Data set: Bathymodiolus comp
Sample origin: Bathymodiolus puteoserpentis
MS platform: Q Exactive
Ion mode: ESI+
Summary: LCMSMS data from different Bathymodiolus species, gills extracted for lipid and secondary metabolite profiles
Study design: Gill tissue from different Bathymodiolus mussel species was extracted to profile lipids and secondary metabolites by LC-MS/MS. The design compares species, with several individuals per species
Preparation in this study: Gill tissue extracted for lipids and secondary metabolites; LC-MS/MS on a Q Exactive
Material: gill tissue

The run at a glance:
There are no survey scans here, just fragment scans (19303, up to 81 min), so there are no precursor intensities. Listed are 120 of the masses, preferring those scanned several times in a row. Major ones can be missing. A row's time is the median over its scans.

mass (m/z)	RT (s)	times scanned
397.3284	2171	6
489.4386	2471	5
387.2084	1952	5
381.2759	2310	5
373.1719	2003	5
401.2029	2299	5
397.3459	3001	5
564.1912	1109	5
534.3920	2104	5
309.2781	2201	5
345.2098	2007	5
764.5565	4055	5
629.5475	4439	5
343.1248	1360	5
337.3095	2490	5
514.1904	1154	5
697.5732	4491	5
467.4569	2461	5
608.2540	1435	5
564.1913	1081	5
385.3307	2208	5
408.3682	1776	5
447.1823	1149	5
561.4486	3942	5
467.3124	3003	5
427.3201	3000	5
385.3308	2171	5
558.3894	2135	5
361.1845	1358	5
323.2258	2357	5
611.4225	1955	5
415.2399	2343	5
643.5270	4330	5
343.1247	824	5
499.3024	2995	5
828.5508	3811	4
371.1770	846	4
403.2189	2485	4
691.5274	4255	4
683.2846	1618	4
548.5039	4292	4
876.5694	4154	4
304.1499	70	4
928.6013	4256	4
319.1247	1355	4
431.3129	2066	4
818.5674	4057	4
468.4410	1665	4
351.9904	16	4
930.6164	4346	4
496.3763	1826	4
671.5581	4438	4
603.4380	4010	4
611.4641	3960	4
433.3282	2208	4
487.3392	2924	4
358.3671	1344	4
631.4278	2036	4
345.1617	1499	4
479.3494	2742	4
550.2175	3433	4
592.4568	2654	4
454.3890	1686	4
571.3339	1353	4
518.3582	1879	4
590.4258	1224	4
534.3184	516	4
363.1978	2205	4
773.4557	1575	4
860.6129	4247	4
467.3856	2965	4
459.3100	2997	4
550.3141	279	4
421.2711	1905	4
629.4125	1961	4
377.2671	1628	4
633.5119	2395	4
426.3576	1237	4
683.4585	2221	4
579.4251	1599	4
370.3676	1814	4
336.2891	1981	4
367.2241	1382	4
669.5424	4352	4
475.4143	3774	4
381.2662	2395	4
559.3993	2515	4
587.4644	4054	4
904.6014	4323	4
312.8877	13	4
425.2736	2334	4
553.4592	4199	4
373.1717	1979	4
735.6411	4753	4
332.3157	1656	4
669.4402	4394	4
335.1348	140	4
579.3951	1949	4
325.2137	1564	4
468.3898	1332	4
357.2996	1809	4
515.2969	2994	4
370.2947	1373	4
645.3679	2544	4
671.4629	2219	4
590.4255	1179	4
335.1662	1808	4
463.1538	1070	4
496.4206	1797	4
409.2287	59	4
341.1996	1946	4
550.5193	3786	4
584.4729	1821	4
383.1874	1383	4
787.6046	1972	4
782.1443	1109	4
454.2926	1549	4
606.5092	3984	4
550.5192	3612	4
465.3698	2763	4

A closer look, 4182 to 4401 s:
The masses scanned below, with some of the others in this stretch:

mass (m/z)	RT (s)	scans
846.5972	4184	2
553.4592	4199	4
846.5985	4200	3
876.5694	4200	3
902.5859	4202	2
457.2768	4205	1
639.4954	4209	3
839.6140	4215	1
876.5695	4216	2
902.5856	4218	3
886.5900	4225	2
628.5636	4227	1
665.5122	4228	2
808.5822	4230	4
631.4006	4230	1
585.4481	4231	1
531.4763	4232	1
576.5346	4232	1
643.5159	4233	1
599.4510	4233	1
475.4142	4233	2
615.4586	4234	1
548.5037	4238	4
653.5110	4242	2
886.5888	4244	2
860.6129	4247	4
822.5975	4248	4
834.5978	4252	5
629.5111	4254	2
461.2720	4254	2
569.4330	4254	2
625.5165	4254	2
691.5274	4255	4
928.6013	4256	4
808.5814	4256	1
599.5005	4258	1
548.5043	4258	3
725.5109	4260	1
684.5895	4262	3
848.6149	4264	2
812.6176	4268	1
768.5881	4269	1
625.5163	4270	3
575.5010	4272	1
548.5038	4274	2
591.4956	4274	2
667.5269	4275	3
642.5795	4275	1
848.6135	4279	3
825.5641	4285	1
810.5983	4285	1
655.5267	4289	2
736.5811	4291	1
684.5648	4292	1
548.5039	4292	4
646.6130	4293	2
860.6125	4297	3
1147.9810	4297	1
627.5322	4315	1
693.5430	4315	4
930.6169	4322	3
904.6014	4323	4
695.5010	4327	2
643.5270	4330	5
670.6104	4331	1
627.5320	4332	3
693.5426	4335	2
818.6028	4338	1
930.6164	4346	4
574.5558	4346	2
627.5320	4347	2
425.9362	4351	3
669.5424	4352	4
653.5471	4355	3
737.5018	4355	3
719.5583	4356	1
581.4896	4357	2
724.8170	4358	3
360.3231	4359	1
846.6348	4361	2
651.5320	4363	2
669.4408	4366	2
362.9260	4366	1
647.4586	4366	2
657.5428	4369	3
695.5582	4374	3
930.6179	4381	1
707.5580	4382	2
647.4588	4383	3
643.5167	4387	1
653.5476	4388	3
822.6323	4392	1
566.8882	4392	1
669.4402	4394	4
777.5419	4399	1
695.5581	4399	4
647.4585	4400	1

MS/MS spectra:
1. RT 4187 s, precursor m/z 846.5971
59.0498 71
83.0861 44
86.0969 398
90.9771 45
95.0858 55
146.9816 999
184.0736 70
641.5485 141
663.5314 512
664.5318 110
Best ion formula, uncertain: C47H86NNaO8P+.
Annotated peaks: 641.5485 C40H74NaO4+; 146.9816 C2H5NaO4P+; 95.0858 C7H11+; 86.0969 C5H12N+; 83.0861 C6H11+; 59.0498 C3H7O+

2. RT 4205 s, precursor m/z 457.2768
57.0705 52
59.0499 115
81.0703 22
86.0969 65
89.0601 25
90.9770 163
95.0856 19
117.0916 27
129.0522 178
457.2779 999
Low-mass fragments fit 117.0916 C6H13O2+, 95.0856 C7H11+, 89.0601 C4H9O2+, 86.0969 C5H12N+, 81.0703 C6H9+, 57.0705 C4H9+. No formula scored well. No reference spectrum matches.

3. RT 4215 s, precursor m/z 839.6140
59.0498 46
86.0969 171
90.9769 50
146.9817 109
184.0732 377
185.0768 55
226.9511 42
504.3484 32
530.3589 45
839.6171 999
Low-mass fragments fit 86.0969 C5H12N+, 59.0498 C3H7O+. No formula scored well. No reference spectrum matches.

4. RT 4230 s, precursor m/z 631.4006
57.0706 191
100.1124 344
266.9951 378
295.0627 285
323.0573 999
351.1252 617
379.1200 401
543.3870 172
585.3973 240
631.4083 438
Mass differences fit CH2O2 to 585.3973. Low-mass fragments fit 100.1124 C6H14N+, 57.0706 C4H9+. No formula scored well. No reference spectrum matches.

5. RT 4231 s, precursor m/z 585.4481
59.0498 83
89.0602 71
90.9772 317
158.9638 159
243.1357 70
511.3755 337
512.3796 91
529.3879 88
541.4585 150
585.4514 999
Best ion formula, uncertain: C35H62NaO5+. This spectrum alone may not be enough to confirm it.

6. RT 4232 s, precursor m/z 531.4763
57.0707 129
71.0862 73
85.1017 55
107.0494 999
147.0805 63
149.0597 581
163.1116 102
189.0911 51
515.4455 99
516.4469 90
[M+H]+ of C35H62O3; probably Irganox 1076, CCCCCCCCCCCCCCCCCCOC(=O)CCc1cc(C(C)(C)C)c(O)c(C(C)(C)C)c1 or a near isomer. Estimated probability 0.76. Likely class: Fatty Acyls.
Annotated peaks: 515.4455 C34H59O3+ (CH4 lost); 189.0911 C12H13O2+; 163.1116 C11H15O+; 149.0597 C9H9O2+; 147.0805 C10H11O+; 107.0494 C7H7O+; 85.1017 C6H13+; 71.0862 C5H11+; 57.0707 C4H9+

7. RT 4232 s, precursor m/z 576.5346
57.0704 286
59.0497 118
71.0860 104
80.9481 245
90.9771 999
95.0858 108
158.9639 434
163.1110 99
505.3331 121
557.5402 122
Low-mass fragments fit 95.0858 C7H11+, 71.0860 C5H11+, 59.0497 C3H7O+, 57.0704 C4H9+. No formula scored well. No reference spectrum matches.

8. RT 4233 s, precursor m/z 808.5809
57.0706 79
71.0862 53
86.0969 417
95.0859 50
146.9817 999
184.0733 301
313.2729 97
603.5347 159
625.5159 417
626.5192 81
Best ion formula, uncertain: C44H84NNaO8P+. Estimated probability 0.77. Likely class: Glycerophospholipids.
Annotated peaks: 146.9817 C2H5NaO4P+; 95.0859 C7H11+; 86.0969 C5H12N+; 71.0862 C5H11+; 57.0706 C4H9+

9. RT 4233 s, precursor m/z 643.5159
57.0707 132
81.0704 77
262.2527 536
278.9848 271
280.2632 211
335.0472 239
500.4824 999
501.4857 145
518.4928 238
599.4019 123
[M+H]+ of C36H71N2O5P; a weak lead is CCCCCCCCCC=CCCC=CC(O)C(COP(=O)(O)CCN)NC(=O)CCCCCCCCCCCCCCC or something close to it. Estimated probability 0.50.
Possible structures for C36H71N2O5P [M+H]+ (probability): 0.37 CCCCCCCCCC=CCCC=CC(O)C(COP(=O)(O)CCN)NC(=O)CCCCCCCCCCCCCCC; 0.63 none of these
Annotated peaks: 518.4928 C34H64NO2+ (C2H8NO3P lost); 500.4824 C34H62NO+; 262.2527 C18H32N+; 81.0704 C6H9+; 57.0707 C4H9+

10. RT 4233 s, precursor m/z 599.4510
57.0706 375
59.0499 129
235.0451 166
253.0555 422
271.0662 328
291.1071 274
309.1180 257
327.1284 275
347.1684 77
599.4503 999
Low-mass fragments fit 59.0499 C3H7O+, 57.0706 C4H9+. No formula scored well. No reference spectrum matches.

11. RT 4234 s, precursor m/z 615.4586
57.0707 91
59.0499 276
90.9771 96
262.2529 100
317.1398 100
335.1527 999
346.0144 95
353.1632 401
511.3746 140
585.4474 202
No formula scored well. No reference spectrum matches.

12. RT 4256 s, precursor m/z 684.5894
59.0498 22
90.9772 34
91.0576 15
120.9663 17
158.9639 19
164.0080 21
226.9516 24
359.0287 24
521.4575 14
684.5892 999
Best ion formula, uncertain: C42H79NNaO4+. Another ion of the same compound would help confirm this.

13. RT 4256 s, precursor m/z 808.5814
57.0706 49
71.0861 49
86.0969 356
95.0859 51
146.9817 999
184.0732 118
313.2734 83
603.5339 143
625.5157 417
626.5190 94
Ion C44H84NNaO8P+, likely [M+Na]+ of C44H84NO8P; structure open. Estimated probability 0.81. Likely class: Glycerophospholipids.
Annotated peaks: 603.5339 C37H72NaO4+; 146.9817 C2H5NaO4P+; 95.0859 C7H11+; 86.0969 C5H12N+; 71.0861 C5H11+; 57.0706 C4H9+

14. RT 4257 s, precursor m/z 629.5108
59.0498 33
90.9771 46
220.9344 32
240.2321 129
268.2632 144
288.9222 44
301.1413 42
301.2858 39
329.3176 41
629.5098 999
Best ion formula, uncertain: C38H70NaO5+.

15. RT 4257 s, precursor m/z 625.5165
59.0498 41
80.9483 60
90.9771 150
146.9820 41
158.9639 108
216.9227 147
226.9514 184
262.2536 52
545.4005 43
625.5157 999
Reads as inorganic or metal-containing ion. Estimated probability 0.80.

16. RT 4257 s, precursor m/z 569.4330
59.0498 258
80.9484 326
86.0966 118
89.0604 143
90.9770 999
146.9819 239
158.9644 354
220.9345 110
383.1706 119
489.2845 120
Low-mass fragments fit 89.0604 C4H9O2+, 86.0966 C5H12N+, 59.0498 C3H7O+. No formula scored well. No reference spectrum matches.

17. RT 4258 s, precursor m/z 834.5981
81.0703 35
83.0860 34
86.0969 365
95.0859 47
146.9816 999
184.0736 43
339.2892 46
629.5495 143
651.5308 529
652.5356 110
Ion C46H86NNaO8P+, likely [M+Na]+ of C46H86NO8P; structure open. Estimated probability 0.81. Likely class: Glycerophospholipids.
Annotated peaks: 629.5495 C39H74NaO4+; 339.2892 C21H39O3+; 146.9816 C2H5NaO4P+; 95.0859 C7H11+; 86.0969 C5H12N+

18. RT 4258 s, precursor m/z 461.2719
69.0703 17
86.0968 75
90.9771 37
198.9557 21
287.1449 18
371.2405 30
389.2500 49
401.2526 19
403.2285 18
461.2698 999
Mass differences fit C2H4O2 to 401.2526. Low-mass fragments fit 86.0968 C5H12N+, 69.0703 C5H9+. No formula scored well. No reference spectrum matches.

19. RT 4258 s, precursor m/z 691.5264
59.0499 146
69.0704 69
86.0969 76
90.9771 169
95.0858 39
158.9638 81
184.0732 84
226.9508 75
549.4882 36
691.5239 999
Low-mass fragments fit 95.0858 C7H11+, 86.0969 C5H12N+, 69.0704 C5H9+. No formula scored well. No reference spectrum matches.

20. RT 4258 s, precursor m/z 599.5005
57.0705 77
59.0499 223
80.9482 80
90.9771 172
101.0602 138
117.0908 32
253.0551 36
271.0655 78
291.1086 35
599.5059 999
Low-mass fragments fit 101.0602 C5H9O2+, 57.0705 C4H9+. No formula scored well. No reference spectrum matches.

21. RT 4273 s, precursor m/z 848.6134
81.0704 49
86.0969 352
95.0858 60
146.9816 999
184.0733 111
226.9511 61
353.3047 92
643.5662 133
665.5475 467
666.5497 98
Ion C47H88NNaO8P+, likely [M+Na]+ of C47H88NO8P; structure open. Estimated probability 0.83. Likely class: Glycerophospholipids.
Annotated peaks: 353.3047 C20H42NaO3+; 146.9816 C2H5NaO4P+; 95.0858 C7H11+; 86.0969 C5H12N+; 81.0704 C6H9+

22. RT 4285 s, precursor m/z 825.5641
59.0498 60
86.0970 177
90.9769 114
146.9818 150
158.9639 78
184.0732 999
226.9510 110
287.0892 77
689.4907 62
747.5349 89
Low-mass fragments fit 86.0970 C5H12N+, 59.0498 C3H7O+. No formula scored well. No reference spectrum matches.

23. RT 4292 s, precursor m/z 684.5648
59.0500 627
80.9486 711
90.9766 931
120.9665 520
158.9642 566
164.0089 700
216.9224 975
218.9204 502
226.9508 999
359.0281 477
Reads as inorganic or metal-containing ion. Estimated probability 0.80.

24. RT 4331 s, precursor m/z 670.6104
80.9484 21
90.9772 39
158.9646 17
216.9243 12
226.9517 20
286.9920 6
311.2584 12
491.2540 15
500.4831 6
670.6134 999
Reads as inorganic or metal-containing ion. Estimated probability 0.80.

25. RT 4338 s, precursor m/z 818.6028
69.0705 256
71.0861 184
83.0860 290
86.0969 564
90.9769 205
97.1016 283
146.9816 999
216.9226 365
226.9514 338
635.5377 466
Probably PC O-38:4, C46H86NO7P, as [M+Na]+. Estimated probability 0.78.
Annotated peaks: 146.9816 C2H5NaO4P+; 97.1016 C7H13+; 86.0969 C5H12N+; 83.0860 C6H11+; 71.0861 C5H11+; 69.0705 C5H9+

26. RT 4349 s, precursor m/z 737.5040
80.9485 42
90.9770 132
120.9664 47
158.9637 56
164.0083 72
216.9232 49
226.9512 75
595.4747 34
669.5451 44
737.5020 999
No formula scored well. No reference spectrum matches.

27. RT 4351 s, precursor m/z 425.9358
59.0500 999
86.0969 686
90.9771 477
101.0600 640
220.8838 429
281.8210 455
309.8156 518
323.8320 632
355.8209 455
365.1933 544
Reads as inorganic or metal-containing ion. Estimated probability 0.80.

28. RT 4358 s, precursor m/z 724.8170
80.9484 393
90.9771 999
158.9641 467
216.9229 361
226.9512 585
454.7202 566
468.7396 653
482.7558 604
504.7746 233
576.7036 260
No formula scored well. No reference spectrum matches.

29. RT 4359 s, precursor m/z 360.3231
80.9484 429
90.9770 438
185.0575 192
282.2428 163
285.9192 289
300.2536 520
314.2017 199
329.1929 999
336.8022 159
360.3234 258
No formula scored well. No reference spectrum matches.

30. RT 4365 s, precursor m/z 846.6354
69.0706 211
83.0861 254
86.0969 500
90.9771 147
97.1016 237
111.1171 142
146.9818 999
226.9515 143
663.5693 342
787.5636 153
Best ion formula, uncertain: C48H90NNaO7P+. This spectrum alone may not be enough to confirm it. Estimated probability 0.71.
Annotated peaks: 787.5636 C45H81NaO7P+ (C3H9N lost); 146.9818 C2H5NaO4P+; 111.1171 C8H15+; 97.1016 C7H13+; 86.0969 C5H12N+; 83.0861 C6H11+; 69.0706 C5H9+

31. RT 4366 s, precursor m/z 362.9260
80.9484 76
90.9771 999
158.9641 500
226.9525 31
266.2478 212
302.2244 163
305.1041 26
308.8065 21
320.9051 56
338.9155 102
Reads as salt cluster ion. Estimated probability 0.80.

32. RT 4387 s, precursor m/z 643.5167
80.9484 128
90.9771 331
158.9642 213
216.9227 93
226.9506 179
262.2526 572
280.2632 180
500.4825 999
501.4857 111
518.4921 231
[M+H]+ of C36H71N2O5P; a weak lead is CCCCCCCCCC=CCCC=CC(O)C(COP(=O)(O)CCN)NC(=O)CCCCCCCCCCCCCCC or something close to it.

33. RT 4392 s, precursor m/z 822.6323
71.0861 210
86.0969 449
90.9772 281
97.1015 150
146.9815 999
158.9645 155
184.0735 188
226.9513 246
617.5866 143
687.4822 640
Best ion formula, uncertain: C46H90NNaO7P+. Estimated probability 0.76. Likely class: Glycerophospholipids.
Annotated peaks: 146.9815 C2H5NaO4P+; 97.1015 C7H13+; 86.0969 C5H12N+; 71.0861 C5H11+

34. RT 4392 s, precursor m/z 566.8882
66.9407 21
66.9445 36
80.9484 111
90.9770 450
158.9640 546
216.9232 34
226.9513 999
Reads as salt cluster ion. Estimated probability 0.80.

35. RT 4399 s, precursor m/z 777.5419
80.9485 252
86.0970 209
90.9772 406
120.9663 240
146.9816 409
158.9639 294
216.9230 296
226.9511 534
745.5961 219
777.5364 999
Low-mass fragments fit 86.0970 C5H12N+. No formula scored well. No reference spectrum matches.

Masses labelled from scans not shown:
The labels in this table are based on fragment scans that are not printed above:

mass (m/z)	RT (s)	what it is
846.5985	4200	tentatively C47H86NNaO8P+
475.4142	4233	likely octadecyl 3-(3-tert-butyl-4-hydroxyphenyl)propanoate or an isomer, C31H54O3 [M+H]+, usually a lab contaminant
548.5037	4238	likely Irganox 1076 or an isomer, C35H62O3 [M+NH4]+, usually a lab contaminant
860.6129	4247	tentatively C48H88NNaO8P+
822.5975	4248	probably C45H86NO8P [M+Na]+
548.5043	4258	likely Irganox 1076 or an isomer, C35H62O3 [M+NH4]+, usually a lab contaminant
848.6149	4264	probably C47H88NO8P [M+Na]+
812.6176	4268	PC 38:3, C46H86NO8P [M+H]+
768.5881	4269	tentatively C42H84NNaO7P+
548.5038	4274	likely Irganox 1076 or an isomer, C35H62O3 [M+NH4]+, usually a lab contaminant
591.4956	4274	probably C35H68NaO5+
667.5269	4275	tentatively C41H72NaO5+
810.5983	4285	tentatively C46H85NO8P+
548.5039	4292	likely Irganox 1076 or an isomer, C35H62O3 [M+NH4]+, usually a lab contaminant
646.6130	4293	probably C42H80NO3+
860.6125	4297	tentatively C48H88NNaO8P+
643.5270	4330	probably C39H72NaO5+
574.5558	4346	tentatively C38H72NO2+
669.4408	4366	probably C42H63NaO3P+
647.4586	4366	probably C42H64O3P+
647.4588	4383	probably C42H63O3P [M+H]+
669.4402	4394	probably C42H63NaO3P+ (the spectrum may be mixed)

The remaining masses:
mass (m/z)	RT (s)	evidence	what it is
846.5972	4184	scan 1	tentatively C47H86NNaO8P+
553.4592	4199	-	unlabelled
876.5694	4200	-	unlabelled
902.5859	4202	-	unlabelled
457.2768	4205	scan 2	unlabelled
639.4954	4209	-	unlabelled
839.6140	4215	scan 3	unlabelled
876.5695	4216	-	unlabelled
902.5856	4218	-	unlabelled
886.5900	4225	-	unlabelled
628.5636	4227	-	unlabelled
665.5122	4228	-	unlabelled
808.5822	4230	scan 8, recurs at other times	tentatively C44H84NNaO8P+ (perhaps background, or a peak's tail)
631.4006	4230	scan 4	unlabelled
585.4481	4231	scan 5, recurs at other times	tentatively C35H62NaO5+ (perhaps background, or a peak's tail)
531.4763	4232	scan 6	likely Irganox 1076 or an isomer, C35H62O3 [M+H]+, usually a lab contaminant
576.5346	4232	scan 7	unlabelled
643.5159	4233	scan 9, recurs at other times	tentatively CCCCCCCCCC=CCCC=CC(O)C(COP(=O)(O)CCN)NC(=O)CCCCCCCCCCCCCCC or an isomer, C36H71N2O5P [M+H]+ (perhaps background, or a peak's tail)
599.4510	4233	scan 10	unlabelled
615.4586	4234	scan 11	unlabelled
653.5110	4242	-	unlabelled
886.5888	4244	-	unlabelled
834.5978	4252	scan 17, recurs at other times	probably C46H86NO8P [M+Na]+ (perhaps background, or a peak's tail)
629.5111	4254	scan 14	tentatively C38H70NaO5+
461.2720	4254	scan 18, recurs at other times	unlabelled (perhaps background, or a peak's tail)
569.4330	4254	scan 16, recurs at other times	unlabelled (perhaps background, or a peak's tail)
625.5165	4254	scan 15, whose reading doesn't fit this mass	unlabelled
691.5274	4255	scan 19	unlabelled
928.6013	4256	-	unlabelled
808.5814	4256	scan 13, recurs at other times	probably C44H84NO8P [M+Na]+ (perhaps background, or a peak's tail)
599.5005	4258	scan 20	unlabelled
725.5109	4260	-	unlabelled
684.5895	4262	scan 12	tentatively C42H79NNaO4+
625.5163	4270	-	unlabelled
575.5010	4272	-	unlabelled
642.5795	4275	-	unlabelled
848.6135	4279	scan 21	probably C47H88NO8P [M+Na]+
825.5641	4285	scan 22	unlabelled
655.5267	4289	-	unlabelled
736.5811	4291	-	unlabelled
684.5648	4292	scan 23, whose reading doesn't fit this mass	unlabelled
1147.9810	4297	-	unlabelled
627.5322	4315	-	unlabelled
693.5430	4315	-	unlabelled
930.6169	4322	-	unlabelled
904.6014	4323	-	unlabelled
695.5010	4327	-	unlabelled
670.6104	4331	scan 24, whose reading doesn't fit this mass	unlabelled
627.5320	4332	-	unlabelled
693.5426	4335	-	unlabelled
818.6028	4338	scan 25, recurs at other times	likely PC O-38:4, C46H86NO7P [M+Na]+ (perhaps background, or a peak's tail)
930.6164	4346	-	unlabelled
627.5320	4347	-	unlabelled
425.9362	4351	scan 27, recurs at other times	probably an inorganic or metal-containing ion (perhaps background, or a peak's tail)
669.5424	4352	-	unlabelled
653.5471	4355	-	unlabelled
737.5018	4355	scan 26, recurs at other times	unlabelled (perhaps background, or a peak's tail)
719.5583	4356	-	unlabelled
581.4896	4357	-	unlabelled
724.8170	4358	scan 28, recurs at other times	unlabelled (perhaps background, or a peak's tail)
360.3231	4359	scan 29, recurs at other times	unlabelled (perhaps background, or a peak's tail)
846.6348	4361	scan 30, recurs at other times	tentatively C48H90NNaO7P+ (perhaps background, or a peak's tail)
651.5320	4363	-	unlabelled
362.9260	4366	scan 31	probably a salt cluster ion
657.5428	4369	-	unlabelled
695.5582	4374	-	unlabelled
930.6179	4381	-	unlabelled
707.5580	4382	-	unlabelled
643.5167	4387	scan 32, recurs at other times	tentatively CCCCCCCCCC=CCCC=CC(O)C(COP(=O)(O)CCN)NC(=O)CCCCCCCCCCCCCCC or an isomer, C36H71N2O5P [M+H]+ (perhaps background, or a peak's tail)
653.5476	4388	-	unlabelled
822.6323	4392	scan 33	tentatively C46H90NNaO7P+
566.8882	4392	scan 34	probably a salt cluster ion
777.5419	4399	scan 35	unlabelled
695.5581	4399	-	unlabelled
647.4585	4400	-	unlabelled